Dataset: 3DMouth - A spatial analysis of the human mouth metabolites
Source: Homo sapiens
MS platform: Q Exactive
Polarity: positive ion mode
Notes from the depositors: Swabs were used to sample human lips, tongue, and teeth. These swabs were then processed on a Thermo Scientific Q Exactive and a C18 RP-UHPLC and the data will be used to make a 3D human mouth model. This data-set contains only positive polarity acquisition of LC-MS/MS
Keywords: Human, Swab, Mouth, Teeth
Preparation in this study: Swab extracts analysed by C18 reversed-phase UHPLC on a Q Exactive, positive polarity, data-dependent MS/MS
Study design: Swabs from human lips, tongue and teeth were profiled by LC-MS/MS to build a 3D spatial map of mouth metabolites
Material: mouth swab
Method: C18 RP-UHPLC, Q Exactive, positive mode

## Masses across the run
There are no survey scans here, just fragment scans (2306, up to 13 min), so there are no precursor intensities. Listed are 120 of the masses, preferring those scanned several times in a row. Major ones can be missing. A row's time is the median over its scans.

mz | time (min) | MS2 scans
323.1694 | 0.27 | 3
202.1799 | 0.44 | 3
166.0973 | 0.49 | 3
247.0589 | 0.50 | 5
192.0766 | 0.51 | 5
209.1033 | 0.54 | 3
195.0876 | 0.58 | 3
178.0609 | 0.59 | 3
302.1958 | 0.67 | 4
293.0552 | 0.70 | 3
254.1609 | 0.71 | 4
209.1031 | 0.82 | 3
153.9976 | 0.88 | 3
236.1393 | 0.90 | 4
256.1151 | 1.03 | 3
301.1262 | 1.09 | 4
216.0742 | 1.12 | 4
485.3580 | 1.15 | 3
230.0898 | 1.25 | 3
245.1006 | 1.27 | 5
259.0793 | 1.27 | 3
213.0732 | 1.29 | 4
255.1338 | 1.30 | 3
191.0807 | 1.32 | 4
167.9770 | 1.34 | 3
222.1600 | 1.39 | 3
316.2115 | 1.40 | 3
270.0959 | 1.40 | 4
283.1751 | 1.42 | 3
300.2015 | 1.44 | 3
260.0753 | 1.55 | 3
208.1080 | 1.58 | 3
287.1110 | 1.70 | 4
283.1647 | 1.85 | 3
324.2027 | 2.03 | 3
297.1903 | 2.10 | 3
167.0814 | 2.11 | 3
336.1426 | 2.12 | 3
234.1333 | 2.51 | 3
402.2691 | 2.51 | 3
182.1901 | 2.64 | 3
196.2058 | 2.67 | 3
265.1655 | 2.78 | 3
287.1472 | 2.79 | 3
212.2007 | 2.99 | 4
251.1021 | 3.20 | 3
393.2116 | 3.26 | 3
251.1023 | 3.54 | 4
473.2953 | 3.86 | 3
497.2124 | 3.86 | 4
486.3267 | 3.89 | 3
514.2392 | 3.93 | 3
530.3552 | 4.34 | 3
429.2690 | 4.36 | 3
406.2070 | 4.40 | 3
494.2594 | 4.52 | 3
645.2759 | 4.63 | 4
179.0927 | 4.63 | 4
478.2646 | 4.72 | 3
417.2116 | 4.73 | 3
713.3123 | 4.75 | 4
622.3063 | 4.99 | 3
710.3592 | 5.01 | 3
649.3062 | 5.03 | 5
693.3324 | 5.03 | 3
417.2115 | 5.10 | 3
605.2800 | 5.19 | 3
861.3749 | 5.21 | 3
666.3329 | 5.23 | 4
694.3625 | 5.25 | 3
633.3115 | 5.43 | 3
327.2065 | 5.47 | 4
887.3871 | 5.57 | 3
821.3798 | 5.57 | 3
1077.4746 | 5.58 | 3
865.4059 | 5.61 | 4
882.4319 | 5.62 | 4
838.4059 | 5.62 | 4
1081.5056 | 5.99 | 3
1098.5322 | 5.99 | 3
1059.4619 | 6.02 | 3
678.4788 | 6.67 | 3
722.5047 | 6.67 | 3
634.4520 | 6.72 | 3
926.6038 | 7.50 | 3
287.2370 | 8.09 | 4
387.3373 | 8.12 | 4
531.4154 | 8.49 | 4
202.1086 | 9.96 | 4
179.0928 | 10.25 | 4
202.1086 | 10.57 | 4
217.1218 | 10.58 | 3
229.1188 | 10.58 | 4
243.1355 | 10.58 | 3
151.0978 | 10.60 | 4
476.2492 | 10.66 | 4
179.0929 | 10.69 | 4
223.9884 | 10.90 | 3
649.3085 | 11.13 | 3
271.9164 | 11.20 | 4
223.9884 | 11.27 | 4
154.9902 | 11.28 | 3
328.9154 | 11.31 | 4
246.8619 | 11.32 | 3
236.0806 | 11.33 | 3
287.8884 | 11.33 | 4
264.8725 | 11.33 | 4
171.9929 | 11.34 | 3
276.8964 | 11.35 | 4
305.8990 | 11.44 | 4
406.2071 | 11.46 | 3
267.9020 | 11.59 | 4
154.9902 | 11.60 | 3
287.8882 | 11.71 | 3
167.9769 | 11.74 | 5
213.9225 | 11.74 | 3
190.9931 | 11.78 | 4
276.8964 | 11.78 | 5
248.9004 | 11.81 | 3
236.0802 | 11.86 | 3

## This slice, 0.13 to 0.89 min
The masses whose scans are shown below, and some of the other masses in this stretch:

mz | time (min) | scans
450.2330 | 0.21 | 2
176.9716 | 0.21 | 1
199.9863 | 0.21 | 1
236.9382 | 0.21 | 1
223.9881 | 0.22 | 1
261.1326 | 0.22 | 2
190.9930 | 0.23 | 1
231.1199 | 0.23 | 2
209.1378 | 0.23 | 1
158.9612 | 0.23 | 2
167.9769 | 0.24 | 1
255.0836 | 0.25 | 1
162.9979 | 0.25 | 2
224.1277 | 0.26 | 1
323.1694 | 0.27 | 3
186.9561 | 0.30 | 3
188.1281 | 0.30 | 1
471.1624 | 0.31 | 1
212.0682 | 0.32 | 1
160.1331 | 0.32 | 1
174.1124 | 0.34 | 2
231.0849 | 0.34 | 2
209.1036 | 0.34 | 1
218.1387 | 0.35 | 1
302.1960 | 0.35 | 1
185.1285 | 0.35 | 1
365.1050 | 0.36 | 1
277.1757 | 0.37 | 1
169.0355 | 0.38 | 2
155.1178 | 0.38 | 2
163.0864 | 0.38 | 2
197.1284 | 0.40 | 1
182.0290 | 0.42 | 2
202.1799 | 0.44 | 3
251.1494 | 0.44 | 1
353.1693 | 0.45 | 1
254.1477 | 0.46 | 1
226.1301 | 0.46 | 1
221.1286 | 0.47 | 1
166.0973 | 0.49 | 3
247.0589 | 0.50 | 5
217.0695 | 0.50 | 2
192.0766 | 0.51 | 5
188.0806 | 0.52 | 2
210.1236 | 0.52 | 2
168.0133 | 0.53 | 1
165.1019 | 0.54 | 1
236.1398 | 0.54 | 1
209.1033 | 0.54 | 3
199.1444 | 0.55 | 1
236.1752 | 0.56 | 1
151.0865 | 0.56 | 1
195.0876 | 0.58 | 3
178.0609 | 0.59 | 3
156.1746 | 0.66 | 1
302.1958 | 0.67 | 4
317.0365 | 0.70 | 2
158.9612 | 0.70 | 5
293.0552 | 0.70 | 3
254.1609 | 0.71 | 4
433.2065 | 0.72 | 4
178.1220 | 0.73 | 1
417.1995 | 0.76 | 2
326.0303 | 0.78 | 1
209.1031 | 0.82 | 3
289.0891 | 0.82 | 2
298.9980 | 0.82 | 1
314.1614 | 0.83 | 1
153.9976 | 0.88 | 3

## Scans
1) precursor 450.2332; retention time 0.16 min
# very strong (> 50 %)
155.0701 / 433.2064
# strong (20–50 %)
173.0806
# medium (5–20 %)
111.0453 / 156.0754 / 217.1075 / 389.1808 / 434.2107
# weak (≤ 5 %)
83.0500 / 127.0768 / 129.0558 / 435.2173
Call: [M+NH4]+ of C20H32O10, probably 1,4,7,14,17,20-hexaoxacyclohexacosane-8,13,21,26-tetrone, O=C1CCCCC(=O)OCCOCCOC(=O)CCCCC(=O)OCCOCCO1. Class: Carboxylic acids and derivatives.
Candidates for C20H32O10 [M+NH4]+, with the chance of each: 1,4,7,14,17,20-hexaoxacyclohexacosane-8,13,21,26-tetrone, O=C1CCCCC(=O)OCCOCCOC(=O)CCCCC(=O)OCCOCCO1 (0.74); none of these (0.26)
Annotated peaks: 173.0806 = C8H13O4+; 217.1075 = C10H17O5+; 389.1808 = C18H29O9+ (C2H7NO lost); 433.2064 = C20H33O10+ (NH3 lost)

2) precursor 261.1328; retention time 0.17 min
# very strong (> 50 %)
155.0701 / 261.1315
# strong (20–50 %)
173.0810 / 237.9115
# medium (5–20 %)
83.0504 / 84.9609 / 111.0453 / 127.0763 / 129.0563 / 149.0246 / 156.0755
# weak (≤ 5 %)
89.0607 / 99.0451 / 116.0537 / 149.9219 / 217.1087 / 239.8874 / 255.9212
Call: Likely magnesium adduct ion: MgC12H19N3O2+.

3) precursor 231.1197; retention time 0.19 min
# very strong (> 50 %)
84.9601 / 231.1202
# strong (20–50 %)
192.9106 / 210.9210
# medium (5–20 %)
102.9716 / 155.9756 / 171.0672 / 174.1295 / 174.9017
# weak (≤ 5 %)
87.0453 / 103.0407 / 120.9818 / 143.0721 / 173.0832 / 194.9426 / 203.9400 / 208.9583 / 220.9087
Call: Ion formula probably C9H20NaO5+. This scan alone may not settle the call. Some main peaks are unassigned, so the spectrum may be mixed.

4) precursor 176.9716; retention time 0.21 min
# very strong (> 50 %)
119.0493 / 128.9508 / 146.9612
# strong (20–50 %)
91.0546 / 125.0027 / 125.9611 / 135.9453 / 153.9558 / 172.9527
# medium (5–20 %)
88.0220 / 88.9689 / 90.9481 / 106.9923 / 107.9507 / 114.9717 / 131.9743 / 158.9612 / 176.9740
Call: Reads as inorganic or metal-containing ion.

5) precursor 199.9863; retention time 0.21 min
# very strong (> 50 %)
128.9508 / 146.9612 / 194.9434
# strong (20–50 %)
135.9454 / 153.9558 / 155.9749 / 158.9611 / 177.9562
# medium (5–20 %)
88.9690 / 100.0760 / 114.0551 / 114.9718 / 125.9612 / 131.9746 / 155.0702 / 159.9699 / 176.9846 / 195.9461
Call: Reads as inorganic or metal-containing ion.

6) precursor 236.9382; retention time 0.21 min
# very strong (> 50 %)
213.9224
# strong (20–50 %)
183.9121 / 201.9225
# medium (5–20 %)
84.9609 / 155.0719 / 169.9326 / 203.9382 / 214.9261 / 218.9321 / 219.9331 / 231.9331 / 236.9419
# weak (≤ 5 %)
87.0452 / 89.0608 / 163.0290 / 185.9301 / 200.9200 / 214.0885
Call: Reads as inorganic or metal-containing ion.

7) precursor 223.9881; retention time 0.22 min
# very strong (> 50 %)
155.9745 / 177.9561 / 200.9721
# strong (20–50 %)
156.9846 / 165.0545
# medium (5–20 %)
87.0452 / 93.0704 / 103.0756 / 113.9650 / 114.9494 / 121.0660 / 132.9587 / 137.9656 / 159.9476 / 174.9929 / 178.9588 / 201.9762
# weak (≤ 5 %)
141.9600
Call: Reads as inorganic or metal-containing ion.

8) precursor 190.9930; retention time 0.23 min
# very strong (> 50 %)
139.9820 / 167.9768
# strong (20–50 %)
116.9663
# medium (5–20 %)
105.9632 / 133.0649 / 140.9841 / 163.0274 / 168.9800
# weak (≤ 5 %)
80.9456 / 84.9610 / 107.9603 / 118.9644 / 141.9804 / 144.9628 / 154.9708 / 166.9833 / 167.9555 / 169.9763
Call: Reads as inorganic or metal-containing ion.

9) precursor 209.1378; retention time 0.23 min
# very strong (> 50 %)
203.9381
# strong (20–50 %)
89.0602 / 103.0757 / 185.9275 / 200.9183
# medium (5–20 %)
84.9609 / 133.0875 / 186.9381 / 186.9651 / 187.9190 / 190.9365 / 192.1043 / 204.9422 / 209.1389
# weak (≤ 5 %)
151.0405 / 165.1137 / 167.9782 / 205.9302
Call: The ion is C9H21O5+. Some main peaks are unassigned, so the spectrum may be mixed.

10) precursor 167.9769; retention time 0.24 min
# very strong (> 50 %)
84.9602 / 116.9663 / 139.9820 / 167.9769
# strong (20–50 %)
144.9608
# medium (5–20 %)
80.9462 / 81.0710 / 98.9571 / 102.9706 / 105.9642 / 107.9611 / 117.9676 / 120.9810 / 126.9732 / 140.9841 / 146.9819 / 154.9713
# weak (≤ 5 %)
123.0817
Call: Reads as inorganic or metal-containing ion.

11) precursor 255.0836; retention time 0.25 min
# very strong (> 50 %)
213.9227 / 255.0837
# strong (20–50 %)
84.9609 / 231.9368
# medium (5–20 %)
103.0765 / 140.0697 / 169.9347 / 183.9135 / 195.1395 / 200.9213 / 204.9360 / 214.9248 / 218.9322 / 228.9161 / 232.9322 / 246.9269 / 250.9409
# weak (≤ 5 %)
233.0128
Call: Ion formula probably C10H16NaO6+. Another ion of the same compound would help confirm this. Some main peaks are unassigned, so the spectrum may be mixed.

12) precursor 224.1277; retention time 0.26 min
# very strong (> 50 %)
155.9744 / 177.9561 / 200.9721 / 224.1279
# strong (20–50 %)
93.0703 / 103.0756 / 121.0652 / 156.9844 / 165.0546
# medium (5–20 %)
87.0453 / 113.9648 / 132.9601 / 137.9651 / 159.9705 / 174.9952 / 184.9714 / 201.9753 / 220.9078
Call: The ion is C12H18NO3+. This scan alone may not settle the call. Some main peaks are unassigned, so the spectrum may be mixed.

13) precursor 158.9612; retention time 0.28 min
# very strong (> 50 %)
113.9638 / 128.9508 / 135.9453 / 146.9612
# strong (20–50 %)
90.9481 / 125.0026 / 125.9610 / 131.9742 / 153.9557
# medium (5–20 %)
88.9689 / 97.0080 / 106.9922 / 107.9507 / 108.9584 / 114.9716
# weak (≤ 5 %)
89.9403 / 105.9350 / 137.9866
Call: Reads as inorganic or metal-containing ion.

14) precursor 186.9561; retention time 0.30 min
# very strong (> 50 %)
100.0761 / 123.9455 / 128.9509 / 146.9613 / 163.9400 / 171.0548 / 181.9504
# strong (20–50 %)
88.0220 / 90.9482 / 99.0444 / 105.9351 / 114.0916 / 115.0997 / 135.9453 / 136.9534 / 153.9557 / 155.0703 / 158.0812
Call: Reads as inorganic or metal-containing ion.

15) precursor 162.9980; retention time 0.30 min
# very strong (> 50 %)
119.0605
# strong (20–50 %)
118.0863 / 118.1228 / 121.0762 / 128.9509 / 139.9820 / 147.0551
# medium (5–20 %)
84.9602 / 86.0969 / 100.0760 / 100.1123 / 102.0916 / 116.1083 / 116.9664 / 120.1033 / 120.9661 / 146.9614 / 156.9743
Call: Reads as inorganic or metal-containing ion. This scan alone may not settle the call.

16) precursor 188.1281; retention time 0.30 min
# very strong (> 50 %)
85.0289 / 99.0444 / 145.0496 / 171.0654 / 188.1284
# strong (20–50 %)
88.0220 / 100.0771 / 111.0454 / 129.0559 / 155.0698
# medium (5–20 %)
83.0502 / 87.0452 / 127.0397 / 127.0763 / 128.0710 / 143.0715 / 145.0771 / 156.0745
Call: Ion formula probably C9H18NO3+.

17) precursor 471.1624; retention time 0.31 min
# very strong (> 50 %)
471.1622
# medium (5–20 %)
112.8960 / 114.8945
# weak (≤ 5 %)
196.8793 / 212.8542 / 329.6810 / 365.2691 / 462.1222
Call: Ion formula probably C20H32KO10+. Another ion of the same compound would help confirm this.

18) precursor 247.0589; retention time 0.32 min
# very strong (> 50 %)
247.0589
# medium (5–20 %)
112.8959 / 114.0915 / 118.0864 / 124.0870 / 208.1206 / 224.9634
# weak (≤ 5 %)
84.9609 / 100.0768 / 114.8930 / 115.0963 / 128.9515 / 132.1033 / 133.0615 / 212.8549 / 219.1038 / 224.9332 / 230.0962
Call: Fragments with one fitting formula: 124.0870 C6H10N3+, 118.0864 C5H12NO2+, 114.0915 C6H12NO+.

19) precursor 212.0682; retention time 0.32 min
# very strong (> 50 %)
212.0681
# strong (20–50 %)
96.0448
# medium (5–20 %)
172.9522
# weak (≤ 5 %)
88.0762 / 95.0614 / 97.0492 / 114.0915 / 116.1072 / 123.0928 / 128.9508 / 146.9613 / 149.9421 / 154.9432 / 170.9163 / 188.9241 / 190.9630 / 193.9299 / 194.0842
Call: The ion is C8H15KNO3+. Another ion of the same compound would help confirm this.

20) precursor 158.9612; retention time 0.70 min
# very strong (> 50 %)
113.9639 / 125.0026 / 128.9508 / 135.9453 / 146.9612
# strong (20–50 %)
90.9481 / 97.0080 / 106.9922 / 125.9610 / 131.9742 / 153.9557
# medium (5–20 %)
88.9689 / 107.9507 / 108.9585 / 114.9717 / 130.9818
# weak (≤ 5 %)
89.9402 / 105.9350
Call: Reads as inorganic or metal-containing ion.

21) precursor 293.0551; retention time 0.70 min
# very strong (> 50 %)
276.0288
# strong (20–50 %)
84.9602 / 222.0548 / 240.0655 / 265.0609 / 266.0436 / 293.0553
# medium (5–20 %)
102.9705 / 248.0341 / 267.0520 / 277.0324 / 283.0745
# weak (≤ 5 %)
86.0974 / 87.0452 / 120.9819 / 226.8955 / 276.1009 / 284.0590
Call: Likely iron adduct ion: FeC10H18N2O3Na+.

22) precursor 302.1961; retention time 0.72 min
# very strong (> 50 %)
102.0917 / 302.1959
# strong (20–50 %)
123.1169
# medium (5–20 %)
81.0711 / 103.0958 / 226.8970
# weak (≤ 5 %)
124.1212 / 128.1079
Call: Tentatively CC1(C)CC(OC(=O)CCC(=O)O)CC(C)(C)N1CCO (C15H27NO5, [M+H]+).
Candidates for C15H27NO5 [M+H]+, with the chance of each: CC1(C)CC(OC(=O)CCC(=O)O)CC(C)(C)N1CCO (0.65); CC1(C)CC(O)CC(C)(C)N1CCOC(=O)CCC(=O)O (0.05); CCON1C(C)(C)CC(OC(=O)CCC(=O)O)CC1(C)C (0.04); CC(O)N1C(C)(C)CC(OC(=O)CCC(=O)O)CC1(C)C (0.03); none of these (0.23)
Annotated peaks: 102.0917 = C5H12NO+; 123.1169 = C9H15+ (C6H13NO5 lost); 302.1959 = precursor

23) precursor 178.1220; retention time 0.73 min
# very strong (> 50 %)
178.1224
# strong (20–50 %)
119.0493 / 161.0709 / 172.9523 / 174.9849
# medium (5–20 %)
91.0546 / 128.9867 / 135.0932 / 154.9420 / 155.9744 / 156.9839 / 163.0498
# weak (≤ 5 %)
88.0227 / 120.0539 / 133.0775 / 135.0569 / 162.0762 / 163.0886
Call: The ion is C11H16NO+. This scan alone may not settle the call.

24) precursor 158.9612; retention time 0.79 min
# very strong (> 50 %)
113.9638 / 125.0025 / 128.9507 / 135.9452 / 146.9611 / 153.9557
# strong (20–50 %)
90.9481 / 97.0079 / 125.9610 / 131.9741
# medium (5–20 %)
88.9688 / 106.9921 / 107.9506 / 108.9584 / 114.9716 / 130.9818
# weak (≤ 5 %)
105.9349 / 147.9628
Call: Reads as inorganic or metal-containing ion.

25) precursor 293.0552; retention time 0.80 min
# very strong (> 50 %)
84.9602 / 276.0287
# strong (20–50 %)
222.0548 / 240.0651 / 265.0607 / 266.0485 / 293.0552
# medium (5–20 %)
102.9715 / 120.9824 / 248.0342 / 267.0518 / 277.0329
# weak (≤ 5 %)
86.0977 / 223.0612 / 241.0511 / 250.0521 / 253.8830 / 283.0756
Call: Likely iron adduct ion: FeC10H18N2O3Na+.

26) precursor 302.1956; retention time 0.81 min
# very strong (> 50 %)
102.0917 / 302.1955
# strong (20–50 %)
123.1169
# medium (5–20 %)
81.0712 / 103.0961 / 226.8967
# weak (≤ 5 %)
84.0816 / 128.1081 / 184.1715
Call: Tentatively CC1(C)CC(OC(=O)CCC(=O)O)CC(C)(C)N1CCO (C15H27NO5, [M+H]+).
Candidates for C15H27NO5 [M+H]+, with the chance of each: CC1(C)CC(OC(=O)CCC(=O)O)CC(C)(C)N1CCO (0.66); CC1(C)CC(O)CC(C)(C)N1CCOC(=O)CCC(=O)O (0.05); CCON1C(C)(C)CC(OC(=O)CCC(=O)O)CC1(C)C (0.04); CC(O)N1C(C)(C)CC(OC(=O)CCC(=O)O)CC1(C)C (0.03); none of these (0.22)
Annotated peaks: 102.0917 = C5H12NO+; 123.1169 = C9H15+ (C6H13NO5 lost); 302.1955 = precursor

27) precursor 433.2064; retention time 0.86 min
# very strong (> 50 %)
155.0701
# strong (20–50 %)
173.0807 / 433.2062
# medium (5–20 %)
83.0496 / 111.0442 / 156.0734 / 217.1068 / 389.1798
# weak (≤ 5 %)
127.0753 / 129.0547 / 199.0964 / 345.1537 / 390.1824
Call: Tentatively 1,4,7,14,17,20-hexaoxacyclohexacosane-8,13,21,26-tetrone, O=C1CCCCC(=O)OCCOCCOC(=O)CCCCC(=O)OCCOCCO1 (C20H32O10, [M+H]+). Class: Carboxylic acids and derivatives.
Candidates for C20H32O10 [M+H]+, with the chance of each: 1,4,7,14,17,20-hexaoxacyclohexacosane-8,13,21,26-tetrone, O=C1CCCCC(=O)OCCOCCOC(=O)CCCCC(=O)OCCOCCO1 (0.67); none of these (0.33)
Annotated peaks: 83.0496 = C5H7O+; 111.0442 = C6H7O2+; 127.0753 = C7H11O2+; 129.0547 = C6H9O3+; 173.0807 = C8H13O4+; 217.1068 = C10H17O5+; 389.1798 = C18H29O9+ (C2H4O lost); 433.2062 = precursor

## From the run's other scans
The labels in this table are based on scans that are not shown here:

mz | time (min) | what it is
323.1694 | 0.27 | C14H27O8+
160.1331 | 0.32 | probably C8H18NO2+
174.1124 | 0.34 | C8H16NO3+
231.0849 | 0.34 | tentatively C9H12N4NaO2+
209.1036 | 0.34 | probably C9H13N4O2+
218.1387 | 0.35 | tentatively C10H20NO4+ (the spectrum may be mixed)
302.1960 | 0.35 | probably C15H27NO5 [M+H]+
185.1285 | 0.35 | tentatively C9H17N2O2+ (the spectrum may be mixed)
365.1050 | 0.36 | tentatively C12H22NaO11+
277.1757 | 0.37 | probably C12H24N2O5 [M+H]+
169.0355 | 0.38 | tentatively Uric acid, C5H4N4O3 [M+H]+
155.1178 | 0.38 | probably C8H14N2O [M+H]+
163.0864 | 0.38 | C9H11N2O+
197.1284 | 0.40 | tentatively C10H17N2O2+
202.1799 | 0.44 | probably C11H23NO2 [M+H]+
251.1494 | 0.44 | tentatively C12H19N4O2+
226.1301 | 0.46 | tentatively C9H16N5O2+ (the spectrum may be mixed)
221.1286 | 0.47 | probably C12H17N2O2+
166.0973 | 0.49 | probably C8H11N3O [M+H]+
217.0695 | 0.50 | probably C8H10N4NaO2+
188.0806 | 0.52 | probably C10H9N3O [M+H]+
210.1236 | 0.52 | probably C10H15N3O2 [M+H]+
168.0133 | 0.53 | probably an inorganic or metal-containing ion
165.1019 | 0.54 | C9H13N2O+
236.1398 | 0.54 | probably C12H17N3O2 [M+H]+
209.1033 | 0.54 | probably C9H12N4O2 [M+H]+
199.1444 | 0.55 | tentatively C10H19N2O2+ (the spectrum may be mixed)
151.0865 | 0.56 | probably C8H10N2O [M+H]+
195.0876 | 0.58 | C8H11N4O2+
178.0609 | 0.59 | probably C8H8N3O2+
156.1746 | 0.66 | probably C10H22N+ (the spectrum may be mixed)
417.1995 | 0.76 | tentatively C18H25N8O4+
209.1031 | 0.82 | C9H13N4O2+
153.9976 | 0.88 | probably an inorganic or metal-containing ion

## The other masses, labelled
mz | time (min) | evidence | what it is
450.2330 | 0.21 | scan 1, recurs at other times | likely 1,4,7,14,17,20-hexaoxacyclohexacosane-8,13,21,26-tetrone, C20H32O10 [M+NH4]+, usually a lab contaminant (perhaps background, or a peak's tail)
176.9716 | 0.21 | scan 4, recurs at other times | probably an inorganic or metal-containing ion (perhaps background, or a peak's tail)
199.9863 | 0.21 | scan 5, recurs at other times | probably an inorganic or metal-containing ion (perhaps background, or a peak's tail)
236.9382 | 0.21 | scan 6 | probably an inorganic or metal-containing ion
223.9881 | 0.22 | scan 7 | probably an inorganic or metal-containing ion
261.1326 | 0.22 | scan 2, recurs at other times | probably a magnesium adduct ion (perhaps background, or a peak's tail)
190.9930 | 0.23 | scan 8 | probably an inorganic or metal-containing ion
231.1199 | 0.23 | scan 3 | tentatively C9H20NaO5+ (the spectrum may be mixed)
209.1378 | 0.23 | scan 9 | probably C9H21O5+ (the spectrum may be mixed)
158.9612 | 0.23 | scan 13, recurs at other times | probably an inorganic or metal-containing ion (perhaps background, or a peak's tail)
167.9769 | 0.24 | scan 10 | probably an inorganic or metal-containing ion
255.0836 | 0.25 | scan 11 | tentatively C10H16NaO6+ (the spectrum may be mixed)
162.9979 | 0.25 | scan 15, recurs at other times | probably an inorganic or metal-containing ion (perhaps background, or a peak's tail)
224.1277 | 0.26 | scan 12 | probably C12H18NO3+ (the spectrum may be mixed)
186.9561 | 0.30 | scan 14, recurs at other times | probably an inorganic or metal-containing ion (perhaps background, or a peak's tail)
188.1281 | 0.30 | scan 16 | tentatively C9H18NO3+
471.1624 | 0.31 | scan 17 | tentatively C20H32KO10+
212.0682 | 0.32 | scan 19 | probably C8H15KNO3+
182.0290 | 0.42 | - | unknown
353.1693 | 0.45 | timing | probably [2M+Na]+ of the molecule that gives 166.0973 (C8H11N3O)
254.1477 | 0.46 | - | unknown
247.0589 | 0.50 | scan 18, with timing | probably [M+K]+ of the molecule that gives 209.1033 (C9H12N4O2)
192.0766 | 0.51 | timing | probably [M+H-NH3]+ of the molecule that gives 209.1033 (C9H12N4O2)
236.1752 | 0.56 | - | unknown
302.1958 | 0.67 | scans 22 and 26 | tentatively CC1(C)CC(OC(=O)CCC(=O)O)CC(C)(C)N1CCO, C15H27NO5 [M+H]+, usually a lab contaminant
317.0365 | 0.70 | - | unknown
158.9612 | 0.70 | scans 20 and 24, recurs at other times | probably an inorganic or metal-containing ion (perhaps background, or a peak's tail)
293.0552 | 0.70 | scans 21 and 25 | probably an iron adduct ion
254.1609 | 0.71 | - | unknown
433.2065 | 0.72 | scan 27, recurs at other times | tentatively 1,4,7,14,17,20-hexaoxacyclohexacosane-8,13,21,26-tetrone, C20H32O10 [M+H]+, usually a lab contaminant (perhaps background, or a peak's tail)
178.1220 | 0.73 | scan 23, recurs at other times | probably C11H16NO+ (perhaps background, or a peak's tail)
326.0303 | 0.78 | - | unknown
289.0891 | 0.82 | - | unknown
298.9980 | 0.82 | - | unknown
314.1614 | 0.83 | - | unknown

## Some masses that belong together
- At 0.49 min, 2 masses probably come from one molecule, C8H11N3O: 166.0973 [M+H]+ and 353.1693 [2M+Na]+.
- At 0.54 min, 3 masses probably come from one molecule, C9H12N4O2: 209.1033 [M+H]+, 247.0589 [M+K]+ and 192.0766 [M+H-NH3]+.